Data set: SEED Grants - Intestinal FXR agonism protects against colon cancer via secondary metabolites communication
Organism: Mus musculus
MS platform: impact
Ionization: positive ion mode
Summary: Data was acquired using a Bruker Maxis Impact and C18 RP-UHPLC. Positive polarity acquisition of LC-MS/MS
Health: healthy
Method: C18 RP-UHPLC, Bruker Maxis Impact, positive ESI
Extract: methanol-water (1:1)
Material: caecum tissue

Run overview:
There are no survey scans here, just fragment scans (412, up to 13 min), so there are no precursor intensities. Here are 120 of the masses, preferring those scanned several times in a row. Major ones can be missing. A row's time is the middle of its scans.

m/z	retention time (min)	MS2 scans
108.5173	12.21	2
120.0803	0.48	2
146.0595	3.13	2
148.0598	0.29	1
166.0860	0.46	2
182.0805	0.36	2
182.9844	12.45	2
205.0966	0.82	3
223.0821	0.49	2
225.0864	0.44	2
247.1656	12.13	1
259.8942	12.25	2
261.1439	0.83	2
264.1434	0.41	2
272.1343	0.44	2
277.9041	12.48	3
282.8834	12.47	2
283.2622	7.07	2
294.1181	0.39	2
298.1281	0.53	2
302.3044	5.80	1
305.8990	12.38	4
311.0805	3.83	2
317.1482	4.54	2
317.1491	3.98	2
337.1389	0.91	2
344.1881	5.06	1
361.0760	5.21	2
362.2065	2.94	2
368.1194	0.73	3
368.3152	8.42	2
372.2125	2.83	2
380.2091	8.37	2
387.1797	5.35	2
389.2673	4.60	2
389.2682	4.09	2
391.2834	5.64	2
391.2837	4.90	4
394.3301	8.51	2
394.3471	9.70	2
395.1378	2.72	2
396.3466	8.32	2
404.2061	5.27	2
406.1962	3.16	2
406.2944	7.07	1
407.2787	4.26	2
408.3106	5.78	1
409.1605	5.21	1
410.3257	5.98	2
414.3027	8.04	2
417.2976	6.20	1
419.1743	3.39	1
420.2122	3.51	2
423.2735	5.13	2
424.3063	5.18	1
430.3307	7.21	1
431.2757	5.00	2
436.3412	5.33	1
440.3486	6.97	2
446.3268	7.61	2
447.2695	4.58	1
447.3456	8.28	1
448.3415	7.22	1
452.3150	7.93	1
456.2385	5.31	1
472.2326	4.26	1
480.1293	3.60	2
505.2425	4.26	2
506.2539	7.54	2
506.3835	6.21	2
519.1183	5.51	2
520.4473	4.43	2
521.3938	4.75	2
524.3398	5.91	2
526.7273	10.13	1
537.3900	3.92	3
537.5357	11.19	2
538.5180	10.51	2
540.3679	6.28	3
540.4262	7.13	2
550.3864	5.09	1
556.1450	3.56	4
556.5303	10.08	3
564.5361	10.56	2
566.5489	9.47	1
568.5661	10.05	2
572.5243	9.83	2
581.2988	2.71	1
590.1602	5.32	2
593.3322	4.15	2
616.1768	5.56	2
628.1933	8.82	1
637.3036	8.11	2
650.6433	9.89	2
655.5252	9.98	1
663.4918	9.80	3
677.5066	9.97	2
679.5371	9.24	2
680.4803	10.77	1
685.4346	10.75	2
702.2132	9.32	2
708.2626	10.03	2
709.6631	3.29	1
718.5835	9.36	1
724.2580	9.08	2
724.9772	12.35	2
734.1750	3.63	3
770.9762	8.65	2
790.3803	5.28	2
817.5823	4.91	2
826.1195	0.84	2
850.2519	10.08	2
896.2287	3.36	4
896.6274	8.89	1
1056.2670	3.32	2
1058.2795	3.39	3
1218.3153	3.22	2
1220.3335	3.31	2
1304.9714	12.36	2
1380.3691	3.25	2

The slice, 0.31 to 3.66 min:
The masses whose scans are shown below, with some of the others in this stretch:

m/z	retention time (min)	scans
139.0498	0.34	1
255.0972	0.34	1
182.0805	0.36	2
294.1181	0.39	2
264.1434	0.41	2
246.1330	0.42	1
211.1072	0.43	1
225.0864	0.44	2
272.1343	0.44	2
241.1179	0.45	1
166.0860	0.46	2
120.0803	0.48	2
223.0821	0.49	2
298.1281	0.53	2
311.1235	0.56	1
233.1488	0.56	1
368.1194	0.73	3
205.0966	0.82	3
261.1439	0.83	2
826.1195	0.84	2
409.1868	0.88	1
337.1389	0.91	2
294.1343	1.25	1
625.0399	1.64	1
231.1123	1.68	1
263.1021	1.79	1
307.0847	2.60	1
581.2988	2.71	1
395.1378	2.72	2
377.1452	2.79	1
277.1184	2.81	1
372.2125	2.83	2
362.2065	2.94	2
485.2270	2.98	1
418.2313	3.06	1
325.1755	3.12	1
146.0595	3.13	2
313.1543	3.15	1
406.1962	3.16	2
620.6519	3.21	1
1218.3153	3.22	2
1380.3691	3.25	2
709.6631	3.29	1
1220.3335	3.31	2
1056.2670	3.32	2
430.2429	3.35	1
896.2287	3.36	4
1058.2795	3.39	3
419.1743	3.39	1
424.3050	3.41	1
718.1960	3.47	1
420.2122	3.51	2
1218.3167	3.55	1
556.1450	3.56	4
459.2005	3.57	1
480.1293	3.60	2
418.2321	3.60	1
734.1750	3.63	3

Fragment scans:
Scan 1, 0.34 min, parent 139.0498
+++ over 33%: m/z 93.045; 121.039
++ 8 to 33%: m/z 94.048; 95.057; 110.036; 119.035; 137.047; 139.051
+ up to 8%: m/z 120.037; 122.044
[M+H]+ of C6H6N2O2, probably Urocanic acid, O=C(O)C=Cc1cnc[nH]1.
Possible structures for C6H6N2O2 [M+H]+ (probability): Urocanic acid, O=C(O)C=Cc1cnc[nH]1 (83%) | 2-(1H-pyrimidin-6-ylidene)acetic acid, O=C(O)C=C1C=CN=CN1 (6%) | none of these (11%)
Annotated peaks: m/z 121.039 C6H5N2O+ loss of H2O | m/z 93.045 C5H5N2+ loss of CH2O2

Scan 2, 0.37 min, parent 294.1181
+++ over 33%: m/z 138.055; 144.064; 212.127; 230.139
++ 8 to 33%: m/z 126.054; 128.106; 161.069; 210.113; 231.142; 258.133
The ion is C11H20NO8+.

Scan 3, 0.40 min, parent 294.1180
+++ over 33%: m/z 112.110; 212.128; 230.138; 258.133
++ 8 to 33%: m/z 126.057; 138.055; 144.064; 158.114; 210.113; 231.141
Tentative composition C11H20NO8+.

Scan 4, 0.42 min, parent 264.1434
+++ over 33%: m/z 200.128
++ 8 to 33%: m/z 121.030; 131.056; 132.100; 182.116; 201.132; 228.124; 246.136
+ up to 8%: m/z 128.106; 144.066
Tentative composition C11H22NO6+. This scan alone may not settle the call.
Annotated peaks: m/z 200.128 C10H18NO3+ loss of CH2O2 + H2O | m/z 182.116 C10H16NO2+ | m/z 128.106 C7H14NO+ loss of C4H8O5

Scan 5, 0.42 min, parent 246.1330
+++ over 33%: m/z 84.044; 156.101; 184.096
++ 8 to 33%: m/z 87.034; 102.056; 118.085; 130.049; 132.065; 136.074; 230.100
C11H20NO5+; most likely C11H19NO5 as [M+H]+. No structure assigned.
Annotated peaks: m/z 230.100 C10H16NO5+ loss of CH4 | m/z 184.096 C9H14NO3+ loss of C2H6O2 | m/z 156.101 C8H14NO2+ loss of C3H6O3 | m/z 132.065 C5H10NO3+ loss of C6H10O2 | m/z 130.049 C5H8NO3+ loss of C6H12O2 | m/z 118.085 C5H12NO2+ loss of C6H8O3 | m/z 84.044 C4H6NO+ loss of C7H14O4

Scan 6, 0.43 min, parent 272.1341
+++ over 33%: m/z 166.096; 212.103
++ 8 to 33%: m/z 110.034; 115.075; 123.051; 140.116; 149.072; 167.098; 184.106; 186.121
Tentative composition C10H18N5O4+.
Annotated peaks: m/z 212.103 C9H14N3O3+ loss of CH4N2O | m/z 184.106 C8H14N3O2+ loss of C2H4N2O2 | m/z 166.096 C8H12N3O+ loss of C2H6N2O3 | m/z 115.075 C6H11O2+ loss of C4H7N5O2 | m/z 110.034 C4H4N3O+ loss of C6H14N2O3

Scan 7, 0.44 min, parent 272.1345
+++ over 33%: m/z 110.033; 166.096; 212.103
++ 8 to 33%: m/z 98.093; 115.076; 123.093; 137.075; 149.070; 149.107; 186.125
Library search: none. Tentative formulas, best first: C10H18N5O4+ 0.36. Low-mass fragments fit 166.096 C8H12N3O+, 110.033 C4H4N3O+.

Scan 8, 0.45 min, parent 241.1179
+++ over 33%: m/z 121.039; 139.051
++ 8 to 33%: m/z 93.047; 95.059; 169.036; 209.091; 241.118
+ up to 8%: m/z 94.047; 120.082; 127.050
Tentative composition C11H17N2O4+. This scan alone may not settle the call.

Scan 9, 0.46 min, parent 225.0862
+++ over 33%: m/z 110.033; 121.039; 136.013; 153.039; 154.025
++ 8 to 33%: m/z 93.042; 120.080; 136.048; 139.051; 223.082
The ion is C10H13N2O4+. This scan alone may not settle the call.

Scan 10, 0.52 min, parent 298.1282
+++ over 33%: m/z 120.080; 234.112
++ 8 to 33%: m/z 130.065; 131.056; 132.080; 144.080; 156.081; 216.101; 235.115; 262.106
C14H20NO6+; most likely C14H19NO6 as [M+H]+. No structure assigned.
Possible structures for C14H19NO6 [M+H]+ (probability): O=C(O)C(Cc1ccccc1)NCC1(O)OCC(O)C1O (28%) | O=CC(NC(Cc1ccccc1)C(=O)O)C(O)C(O)CO (in silico) (5%) | O=C(O)C(Cc1ccccc1)N=CC(O)C(O)C(O)CO (in silico) (3%) | none of these (64%)
Annotated peaks: m/z 262.106 C14H16NO4+ loss of 2 H2O | m/z 234.112 C13H16NO3+ loss of CH2O2 + H2O | m/z 216.101 C13H14NO2+ | m/z 156.081 C11H10N+ | m/z 144.080 C10H10N+ loss of C4H10O6 | m/z 132.080 C9H10N+ loss of C5H10O6 | m/z 130.065 C9H8N+ loss of C5H12O6 | m/z 120.080 C8H10N+ loss of C6H10O6

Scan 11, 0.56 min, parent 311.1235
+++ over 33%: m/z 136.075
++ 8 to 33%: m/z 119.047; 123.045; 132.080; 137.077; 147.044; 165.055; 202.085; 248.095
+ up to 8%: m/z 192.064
Tentatively Glutamyltyrosine, NC(CCC(=O)NC(Cc1ccc(O)cc1)C(=O)O)C(=O)O (C14H18N2O6, [M+H]+).
Possible structures for C14H18N2O6 [M+H]+ (probability): Glutamyltyrosine, NC(CCC(=O)NC(Cc1ccc(O)cc1)C(=O)O)C(=O)O (55%) | alpha-Glutamyl-Tyrosine, NC(CCC(=O)O)C(=O)NC(Cc1ccc(O)cc1)C(=O)O (6%) | tyrosylglutamic acid, NC(Cc1ccc(O)cc1)C(=O)NC(CCC(=O)O)C(=O)O (4%) | none of these (35%)
Annotated peaks: m/z 202.085 C12H12NO2+ loss of C2H7NO4 | m/z 192.064 C10H10NO3+ loss of C4H9NO3 | m/z 165.055 C9H9O3+ loss of C5H10N2O3 | m/z 147.044 C9H7O2+ loss of C5H12N2O4 | m/z 136.075 C8H10NO+ loss of C6H9NO5 | m/z 132.080 C9H10N+ loss of C5H9NO6

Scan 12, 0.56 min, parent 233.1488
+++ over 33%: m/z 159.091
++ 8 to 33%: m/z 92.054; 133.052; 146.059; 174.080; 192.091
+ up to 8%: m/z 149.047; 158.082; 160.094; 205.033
Tentative composition C10H21N2O4+. This scan alone may not settle the call.

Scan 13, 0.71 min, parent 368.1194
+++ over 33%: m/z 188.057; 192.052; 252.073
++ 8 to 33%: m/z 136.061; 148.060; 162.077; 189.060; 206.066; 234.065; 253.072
C14H18N5O7+; most likely C14H17N5O7 as [M+H]+. No structure assigned.
Possible structures for C14H17N5O7 [M+H]+ (probability): O=C(O)CC(Nc1ncnc2c1ncn2C1CC(O)C(CO)O1)C(=O)O (in silico) (22%) | none of these (78%)
Annotated peaks: m/z 253.072 C13H9N4O2+ | m/z 252.073 C9H10N5O4+ loss of C5H8O3 | m/z 188.057 C8H6N5O+ loss of C6H12O6 | m/z 162.077 C7H8N5+ | m/z 136.061 C5H6N5+

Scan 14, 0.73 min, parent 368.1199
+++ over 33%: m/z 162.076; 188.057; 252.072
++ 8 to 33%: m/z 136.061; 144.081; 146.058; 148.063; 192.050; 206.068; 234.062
C14H18N5O7+; most likely C14H17N5O7 as [M+H]+. No structure assigned.
Possible structures for C14H17N5O7 [M+H]+ (probability): O=C(O)CC(Nc1ncnc2c1ncn2C1CC(O)C(CO)O1)C(=O)O (in silico) (21%) | none of these (79%)
Annotated peaks: m/z 252.072 C9H10N5O4+ loss of C5H8O3 | m/z 234.062 C9H8N5O3+ loss of C5H10O4 | m/z 206.068 C10H10N2O3+• | m/z 188.057 C8H6N5O+ loss of C6H12O6 | m/z 148.063 C8H8N2O+• | m/z 144.081 C10H10N+

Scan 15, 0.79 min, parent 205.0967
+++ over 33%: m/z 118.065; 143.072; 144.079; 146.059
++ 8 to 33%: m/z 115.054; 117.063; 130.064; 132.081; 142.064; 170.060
Tryptophan, C11H12N2O2, [M+H]+, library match (level 2). SMILES NC(Cc1c[nH]c2ccccc12)C(=O)O.
Annotated peaks: m/z 170.060 C11H8NO+ loss of H2O + NH3 | m/z 146.059 C9H8NO+ loss of C2H5NO | m/z 144.079 C10H10N+ loss of CH3NO2 | m/z 143.072 C10H9N+• | m/z 142.064 C10H8N+ loss of CH5NO2 | m/z 132.081 C9H10N+ from *Cc1c[nH]c2ccccc12 | m/z 130.064 C9H8N+ indolylmethyl (quinolinium) | m/z 118.065 C8H8N+ from *c1c[nH]c2ccccc12 | m/z 115.054 C9H7+ loss of C2H6N2O2

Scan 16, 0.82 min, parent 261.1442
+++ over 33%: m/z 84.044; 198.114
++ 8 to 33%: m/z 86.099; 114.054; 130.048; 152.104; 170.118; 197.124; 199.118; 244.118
The ion is C11H21N2O5+. This scan alone may not settle the call.

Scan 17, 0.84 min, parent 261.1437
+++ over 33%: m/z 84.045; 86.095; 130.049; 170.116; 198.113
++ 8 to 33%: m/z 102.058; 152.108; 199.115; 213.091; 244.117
The ion is C11H21N2O5+. This scan alone may not settle the call.

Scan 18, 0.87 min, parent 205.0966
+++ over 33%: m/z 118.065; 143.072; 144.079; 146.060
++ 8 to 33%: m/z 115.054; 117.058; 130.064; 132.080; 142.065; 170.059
Putatively Tryptophan (C11H12N2O2, [M+H]+): NC(Cc1c[nH]c2ccccc12)C(=O)O.
Annotated peaks: m/z 170.059 C11H8NO+ loss of H2O + NH3 | m/z 146.060 C9H8NO+ loss of C2H5NO | m/z 144.079 C10H10N+ loss of CH3NO2 | m/z 143.072 C10H9N+• | m/z 142.065 C10H8N+ loss of CH5NO2 | m/z 132.080 C9H10N+ from *Cc1c[nH]c2ccccc12 | m/z 130.064 C9H8N+ indolylmethyl (quinolinium) | m/z 118.065 C8H8N+ from *c1c[nH]c2ccccc12 | m/z 117.058 C8H7N+• | m/z 115.054 C9H7+ loss of C2H6N2O2

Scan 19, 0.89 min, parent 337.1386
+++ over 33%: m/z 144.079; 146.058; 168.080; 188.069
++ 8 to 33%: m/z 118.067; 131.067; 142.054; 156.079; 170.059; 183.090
The ion is C16H21N2O6+. This scan alone may not settle the call.

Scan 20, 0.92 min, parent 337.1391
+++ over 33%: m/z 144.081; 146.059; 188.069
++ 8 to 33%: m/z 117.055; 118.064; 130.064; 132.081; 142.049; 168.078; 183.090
C16H21N2O6+; most likely C16H20N2O6 as [M+H]+. No structure assigned. This scan alone may not settle the call.
Possible structures for C16H20N2O6 [M+H]+ (probability): NC(Cc1cn(C2OCC(O)C(O)C2O)c2ccccc12)C(=O)O (15%) | none of these (85%)
Annotated peaks: m/z 188.069 C11H10NO2+ loss of C5H11NO4 | m/z 183.090 C12H11N2+ loss of C4H10O6 | m/z 168.078 C9H12O3+• | m/z 146.059 C9H8NO+ loss of C7H13NO5 | m/z 144.081 C10H10N+ loss of C6H11NO6 | m/z 142.049 C6H8NO3+ loss of C10H13NO3 | m/z 132.081 C9H10N+ | m/z 130.064 C9H8N+ | m/z 118.064 C8H8N+ | m/z 117.055 C5H9O3+

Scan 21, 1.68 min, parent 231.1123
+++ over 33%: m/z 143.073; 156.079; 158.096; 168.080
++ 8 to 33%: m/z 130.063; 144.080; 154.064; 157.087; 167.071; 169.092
[M+H]+ of C13H14N2O2, probably Tetrahydroharman-3-carboxylic acid, CC1NC(C(=O)O)Cc2c1[nH]c1ccccc21. This scan alone may not settle the call.
Possible structures for C13H14N2O2 [M+H]+ (probability): Tetrahydroharman-3-carboxylic acid, CC1NC(C(=O)O)Cc2c1[nH]c1ccccc21 (80%) | none of these (20%)
Annotated peaks: m/z 168.080 C12H10N+ loss of CH5NO2 | m/z 158.096 C11H12N+ loss of C2H3NO2 | m/z 154.064 C11H8N+ loss of C2H7NO2 | m/z 144.080 C10H10N+ loss of C3H5NO2 | m/z 143.073 C10H9N+•

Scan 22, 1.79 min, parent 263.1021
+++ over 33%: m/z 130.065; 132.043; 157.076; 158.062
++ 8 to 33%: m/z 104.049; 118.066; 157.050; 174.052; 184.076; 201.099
C13H15N2O4+; most likely C13H14N2O4 as [M+H]+. No structure assigned.
Possible structures for C13H14N2O4 [M+H]+ (probability): CC(=O)N1C(C(=O)O)CC2(O)c3ccccc3NC12 (34%) | none of these (66%)
Annotated peaks: m/z 184.076 C12H10NO+ loss of CH5NO3 | m/z 157.076 C10H9N2+ loss of C3H6O4 | m/z 132.043 C8H6NO+ loss of C5H9NO3 | m/z 130.065 C9H8N+ loss of C4H7NO4 | m/z 118.066 C8H8N+ loss of C5H7NO4 | m/z 104.049 C7H6N+ loss of C6H9NO4

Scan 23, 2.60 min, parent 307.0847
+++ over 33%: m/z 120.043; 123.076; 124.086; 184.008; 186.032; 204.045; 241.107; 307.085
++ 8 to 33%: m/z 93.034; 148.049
Tentatively Cc1cc(C)nc(NS(=O)(=O)c2ccc(NC=O)cc2)n1 (C13H14N4O3S, [M+H]+). Class: Benzene and substituted derivatives.
Possible structures for C13H14N4O3S [M+H]+ (probability): Cc1cc(C)nc(NS(=O)(=O)c2ccc(NC=O)cc2)n1 (69%) | none of these (31%)
Annotated peaks: m/z 307.085 C13H15N4O3S+ precursor | m/z 241.107 C13H13N4O+ loss of H2O2S | m/z 204.045 C9H8N4S+• | m/z 186.032 C6H8N3O2S+ loss of C7H7NO | m/z 148.049 C7H6N3O+ loss of C6H9NO2S | m/z 124.086 C6H10N3+ loss of C7H5NO3S

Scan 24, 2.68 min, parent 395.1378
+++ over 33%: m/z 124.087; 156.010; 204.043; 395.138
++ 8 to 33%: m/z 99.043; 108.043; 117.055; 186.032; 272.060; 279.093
C17H23N4O5S+; most likely C17H22N4O5S as [M+H]+. No structure assigned. Class: Benzene and substituted derivatives.
Possible structures for C17H22N4O5S [M+H]+ (probability): Cc1cc(C)nc(NS(=O)(=O)c2ccc(NC3CC(O)C(CO)O3)cc2)n1 (in silico) (17%) | none of these (83%)
Annotated peaks: m/z 395.138 C17H23N4O5S+ precursor | m/z 272.060 C14H12N2O2S+• | m/z 156.010 C6H6NO2S+ | m/z 124.087 C6H10N3+ | m/z 117.055 C5H9O3+ | m/z 108.043 C6H6NO+ | m/z 99.043 C5H7O2+

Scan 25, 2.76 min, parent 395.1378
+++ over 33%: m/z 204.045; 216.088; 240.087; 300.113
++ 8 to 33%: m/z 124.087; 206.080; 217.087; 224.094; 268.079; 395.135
C17H23N4O5S+; most likely C17H22N4O5S as [M+H]+. No structure assigned. Class: Benzene and substituted derivatives. This scan alone may not settle the call.
Possible structures for C17H22N4O5S [M+H]+ (probability): Cc1cc(C)nc(NS(=O)(=O)c2ccc(NC3CC(O)C(CO)O3)cc2)n1 (in silico) (14%) | none of these (86%)
Annotated peaks: m/z 395.135 C17H23N4O5S+ precursor | m/z 300.113 C13H20N2O4S+• | m/z 268.079 C16H14NOS+ | m/z 240.087 C11H14NO5+ loss of C6H9N3S | m/z 224.094 C8H18NO4S+ loss of C9H5N3O | m/z 216.088 C12H12N2O2+• | m/z 206.080 C11H12NO3+ loss of C6H11N3O2S | m/z 124.087 C6H10N3+

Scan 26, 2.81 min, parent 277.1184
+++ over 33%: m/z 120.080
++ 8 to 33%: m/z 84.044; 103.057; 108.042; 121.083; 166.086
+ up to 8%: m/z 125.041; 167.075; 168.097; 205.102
Tentative composition C14H17N2O4+.
Possible structures for C14H18N2O5 [M+H-H2O]+ (probability): Glutamylphenylalanine, NC(CCC(=O)NC(Cc1ccccc1)C(=O)O)C(=O)O (28%) | none of these (72%)
Annotated peaks: m/z 166.086 C9H12NO2+ loss of C5H5NO2 | m/z 120.080 C8H10N+ loss of C6H7NO4 | m/z 84.044 C4H6NO+ loss of C10H11NO3

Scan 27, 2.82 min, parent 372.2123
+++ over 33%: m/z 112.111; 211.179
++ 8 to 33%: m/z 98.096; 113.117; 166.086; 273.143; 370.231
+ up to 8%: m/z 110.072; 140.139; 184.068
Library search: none. Tentative formulas, best first: C17H30N3O6+ 0.18. Low-mass fragments fit 112.111 C7H14N+, 98.096 C6H12N+.

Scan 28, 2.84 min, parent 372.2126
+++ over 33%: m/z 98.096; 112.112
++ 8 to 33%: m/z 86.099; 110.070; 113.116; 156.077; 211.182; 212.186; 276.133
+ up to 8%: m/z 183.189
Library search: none. No confident formula. Low-mass fragments fit 112.112 C7H14N+, 98.096 C6H12N+.

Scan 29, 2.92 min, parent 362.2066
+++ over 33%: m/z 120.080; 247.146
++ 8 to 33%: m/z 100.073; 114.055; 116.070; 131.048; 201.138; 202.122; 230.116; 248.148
[M+H]+ of C19H27N3O4; a weak lead is Val-Phe-Pro, CC(C)C(N)C(=O)NC(Cc1ccccc1)C(=O)N1CCCC1C(=O)O or something close to it. Class: Carboxylic acids and derivatives.
Possible structures for C19H27N3O4 [M+H]+ (probability): Val-Phe-Pro, CC(C)C(N)C(=O)NC(Cc1ccccc1)C(=O)N1CCCC1C(=O)O (7%) | Phe-Val-Pro, CC(C)C(NC(=O)C(N)Cc1ccccc1)C(=O)N1CCCC1C(=O)O (5%) | none of these (88%)
Annotated peaks: m/z 230.116 C14H16NO2+ loss of C5H12N2O2 | m/z 202.122 C13H16NO+ loss of C6H12N2O3 | m/z 201.138 C13H17N2+ loss of C6H11NO4 | m/z 131.048 C9H7O+ | m/z 120.080 C8H10N+ | m/z 116.070 C5H10NO2+ | m/z 114.055 C5H8NO2+

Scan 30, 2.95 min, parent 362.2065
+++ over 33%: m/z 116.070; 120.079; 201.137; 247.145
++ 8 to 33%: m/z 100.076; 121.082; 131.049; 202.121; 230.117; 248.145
[M+H]+ of C19H27N3O4; a weak lead is Val-Phe-Pro, CC(C)C(N)C(=O)NC(Cc1ccccc1)C(=O)N1CCCC1C(=O)O or something close to it.
Possible structures for C19H27N3O4 [M+H]+ (probability): Val-Phe-Pro, CC(C)C(N)C(=O)NC(Cc1ccccc1)C(=O)N1CCCC1C(=O)O (7%) | Phe-Val-Pro, CC(C)C(NC(=O)C(N)Cc1ccccc1)C(=O)N1CCCC1C(=O)O (5%) | none of these (88%)
Annotated peaks: m/z 230.117 C14H16NO2+ loss of C5H12N2O2 | m/z 202.121 C13H16NO+ loss of C6H12N2O3 | m/z 201.137 C13H17N2+ loss of C6H11NO4 | m/z 131.049 C9H7O+ | m/z 120.079 C8H10N+ | m/z 116.070 C5H10NO2+ | m/z 100.076 C5H10NO+

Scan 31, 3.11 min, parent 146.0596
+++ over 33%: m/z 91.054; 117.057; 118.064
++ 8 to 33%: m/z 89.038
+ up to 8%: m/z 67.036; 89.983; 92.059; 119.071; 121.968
The ion is C9H8NO+.
Annotated peaks: m/z 118.064 C8H8N+ loss of CO | m/z 117.057 C8H7N+• | m/z 91.054 C7H7+ loss of C2HNO | m/z 89.038 C7H5+ loss of C2H3NO

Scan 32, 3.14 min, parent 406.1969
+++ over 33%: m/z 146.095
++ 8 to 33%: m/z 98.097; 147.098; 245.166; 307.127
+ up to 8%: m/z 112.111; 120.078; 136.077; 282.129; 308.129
Tentative composition C20H28N3O6+.
Annotated peaks: m/z 307.127 C15H19N2O5+ loss of C5H9NO | m/z 146.095 C10H12N+ | m/z 98.097 C6H12N+

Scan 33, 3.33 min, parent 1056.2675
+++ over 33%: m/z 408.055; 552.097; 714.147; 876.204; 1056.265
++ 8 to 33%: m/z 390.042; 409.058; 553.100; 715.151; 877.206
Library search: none. No confident formula. Precursor loses C6H12O6 to 876.204.

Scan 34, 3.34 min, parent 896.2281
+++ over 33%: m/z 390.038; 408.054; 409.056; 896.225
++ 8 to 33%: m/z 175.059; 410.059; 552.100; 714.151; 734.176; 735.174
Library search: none. No confident formula. Precursor loses C6H10O5 to 734.176.

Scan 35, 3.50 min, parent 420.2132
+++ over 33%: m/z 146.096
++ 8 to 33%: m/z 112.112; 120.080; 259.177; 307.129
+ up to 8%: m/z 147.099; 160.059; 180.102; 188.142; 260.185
Tentative composition C21H30N3O6+.
Annotated peaks: m/z 307.129 C15H19N2O5+ loss of C6H11NO | m/z 260.185 C13H26NO4+ loss of C8H4N2O2 | m/z 160.059 C6H10NO4+ | m/z 146.096 C10H12N+ | m/z 120.080 C8H10N+ | m/z 112.112 C7H14N+

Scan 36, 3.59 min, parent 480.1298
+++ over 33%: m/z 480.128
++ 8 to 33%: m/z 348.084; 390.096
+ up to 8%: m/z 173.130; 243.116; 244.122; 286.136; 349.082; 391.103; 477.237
C25H22NO9+; most likely C25H21NO9 as [M+H]+. No structure assigned. This scan alone may not settle the call.
Possible structures for C25H21NO9 [M+H]+ (probability): O=C1OC2(c3ccc(O)cc3Oc3cc(O)ccc32)c2ccc(NC3OCC(O)C(O)C3O)cc21 (in silico) (7%) | O=C1OC2(c3ccc(O)cc3Oc3cc(O)ccc32)c2cc(NC3OCC(O)C(O)C3O)ccc21 (in silico) (6%) | none of these (87%)
Annotated peaks: m/z 480.128 C25H22NO9+ precursor | m/z 391.103 C19H19O9+ loss of C6H3N | m/z 390.096 C22H16NO6+ loss of C3H6O3 | m/z 348.084 C20H14NO5+ loss of C5H8O4 | m/z 286.136 C21H18O+• | m/z 244.122 C19H16+• | m/z 243.116 C19H15+

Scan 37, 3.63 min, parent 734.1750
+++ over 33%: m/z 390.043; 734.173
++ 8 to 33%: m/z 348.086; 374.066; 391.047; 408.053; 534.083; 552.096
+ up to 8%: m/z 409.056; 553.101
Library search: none. Tentative formulas, best first: C36H32NO16+ 0.10.

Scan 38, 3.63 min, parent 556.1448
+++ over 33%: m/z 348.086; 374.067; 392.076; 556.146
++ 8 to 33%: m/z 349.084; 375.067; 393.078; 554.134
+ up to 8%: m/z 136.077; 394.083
Formula C26H18FN9O5 ([M+H]+), rings plus double bonds: 22. No structure assigned.

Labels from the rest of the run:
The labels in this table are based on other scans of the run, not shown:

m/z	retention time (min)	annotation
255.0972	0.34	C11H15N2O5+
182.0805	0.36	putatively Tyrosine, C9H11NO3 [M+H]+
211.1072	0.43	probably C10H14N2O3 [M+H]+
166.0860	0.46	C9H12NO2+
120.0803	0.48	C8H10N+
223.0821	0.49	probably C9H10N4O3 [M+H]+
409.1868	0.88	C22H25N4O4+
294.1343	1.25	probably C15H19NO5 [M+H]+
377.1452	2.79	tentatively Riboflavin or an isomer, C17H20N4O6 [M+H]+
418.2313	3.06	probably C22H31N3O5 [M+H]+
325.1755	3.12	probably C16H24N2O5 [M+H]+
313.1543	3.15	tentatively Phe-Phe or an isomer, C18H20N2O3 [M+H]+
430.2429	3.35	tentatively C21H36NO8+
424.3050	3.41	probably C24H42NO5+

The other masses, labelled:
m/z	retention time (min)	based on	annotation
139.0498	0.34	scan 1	likely Urocanic acid, C6H6N2O2 [M+H]+
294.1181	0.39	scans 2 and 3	probably C11H20NO8+
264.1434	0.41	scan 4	tentatively C11H22NO6+
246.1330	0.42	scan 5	probably C11H19NO5 [M+H]+
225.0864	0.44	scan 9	probably C10H13N2O4+
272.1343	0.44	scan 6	tentatively C10H18N5O4+
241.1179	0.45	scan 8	tentatively C11H17N2O4+
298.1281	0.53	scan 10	probably C14H19NO6 [M+H]+
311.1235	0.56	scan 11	tentatively Glutamyltyrosine, C14H18N2O6 [M+H]+
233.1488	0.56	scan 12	tentatively C10H21N2O4+
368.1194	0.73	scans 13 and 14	probably C14H17N5O7 [M+H]+
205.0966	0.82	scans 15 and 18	putatively Tryptophan, C11H12N2O2 [M+H]+
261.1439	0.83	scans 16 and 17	probably C11H21N2O5+
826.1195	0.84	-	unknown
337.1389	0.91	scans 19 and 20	probably C16H20N2O6 [M+H]+
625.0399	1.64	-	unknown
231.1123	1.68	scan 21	likely Tetrahydroharman-3-carboxylic acid, C13H14N2O2 [M+H]+
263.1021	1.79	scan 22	probably C13H14N2O4 [M+H]+
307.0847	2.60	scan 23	tentatively Cc1cc(C)nc(NS(=O)(=O)c2ccc(NC=O)cc2)n1, C13H14N4O3S [M+H]+
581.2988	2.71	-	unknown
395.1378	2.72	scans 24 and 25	probably C17H22N4O5S [M+H]+
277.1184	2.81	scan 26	tentatively C14H17N2O4+
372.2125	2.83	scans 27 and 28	unknown
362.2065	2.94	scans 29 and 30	tentatively Val-Phe-Pro or an isomer, C19H27N3O4 [M+H]+
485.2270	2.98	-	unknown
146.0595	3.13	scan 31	C9H8NO+
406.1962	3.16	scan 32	tentatively C20H28N3O6+
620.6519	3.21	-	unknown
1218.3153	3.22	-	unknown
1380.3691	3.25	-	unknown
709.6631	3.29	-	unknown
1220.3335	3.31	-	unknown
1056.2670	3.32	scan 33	unknown
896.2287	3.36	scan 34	unknown
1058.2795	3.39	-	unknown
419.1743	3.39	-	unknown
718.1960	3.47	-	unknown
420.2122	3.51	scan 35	tentatively C21H30N3O6+
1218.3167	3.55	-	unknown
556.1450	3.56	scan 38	probably C26H18FN9O5 [M+H]+
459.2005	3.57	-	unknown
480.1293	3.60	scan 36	probably C25H21NO9 [M+H]+
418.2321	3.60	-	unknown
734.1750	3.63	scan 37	unknown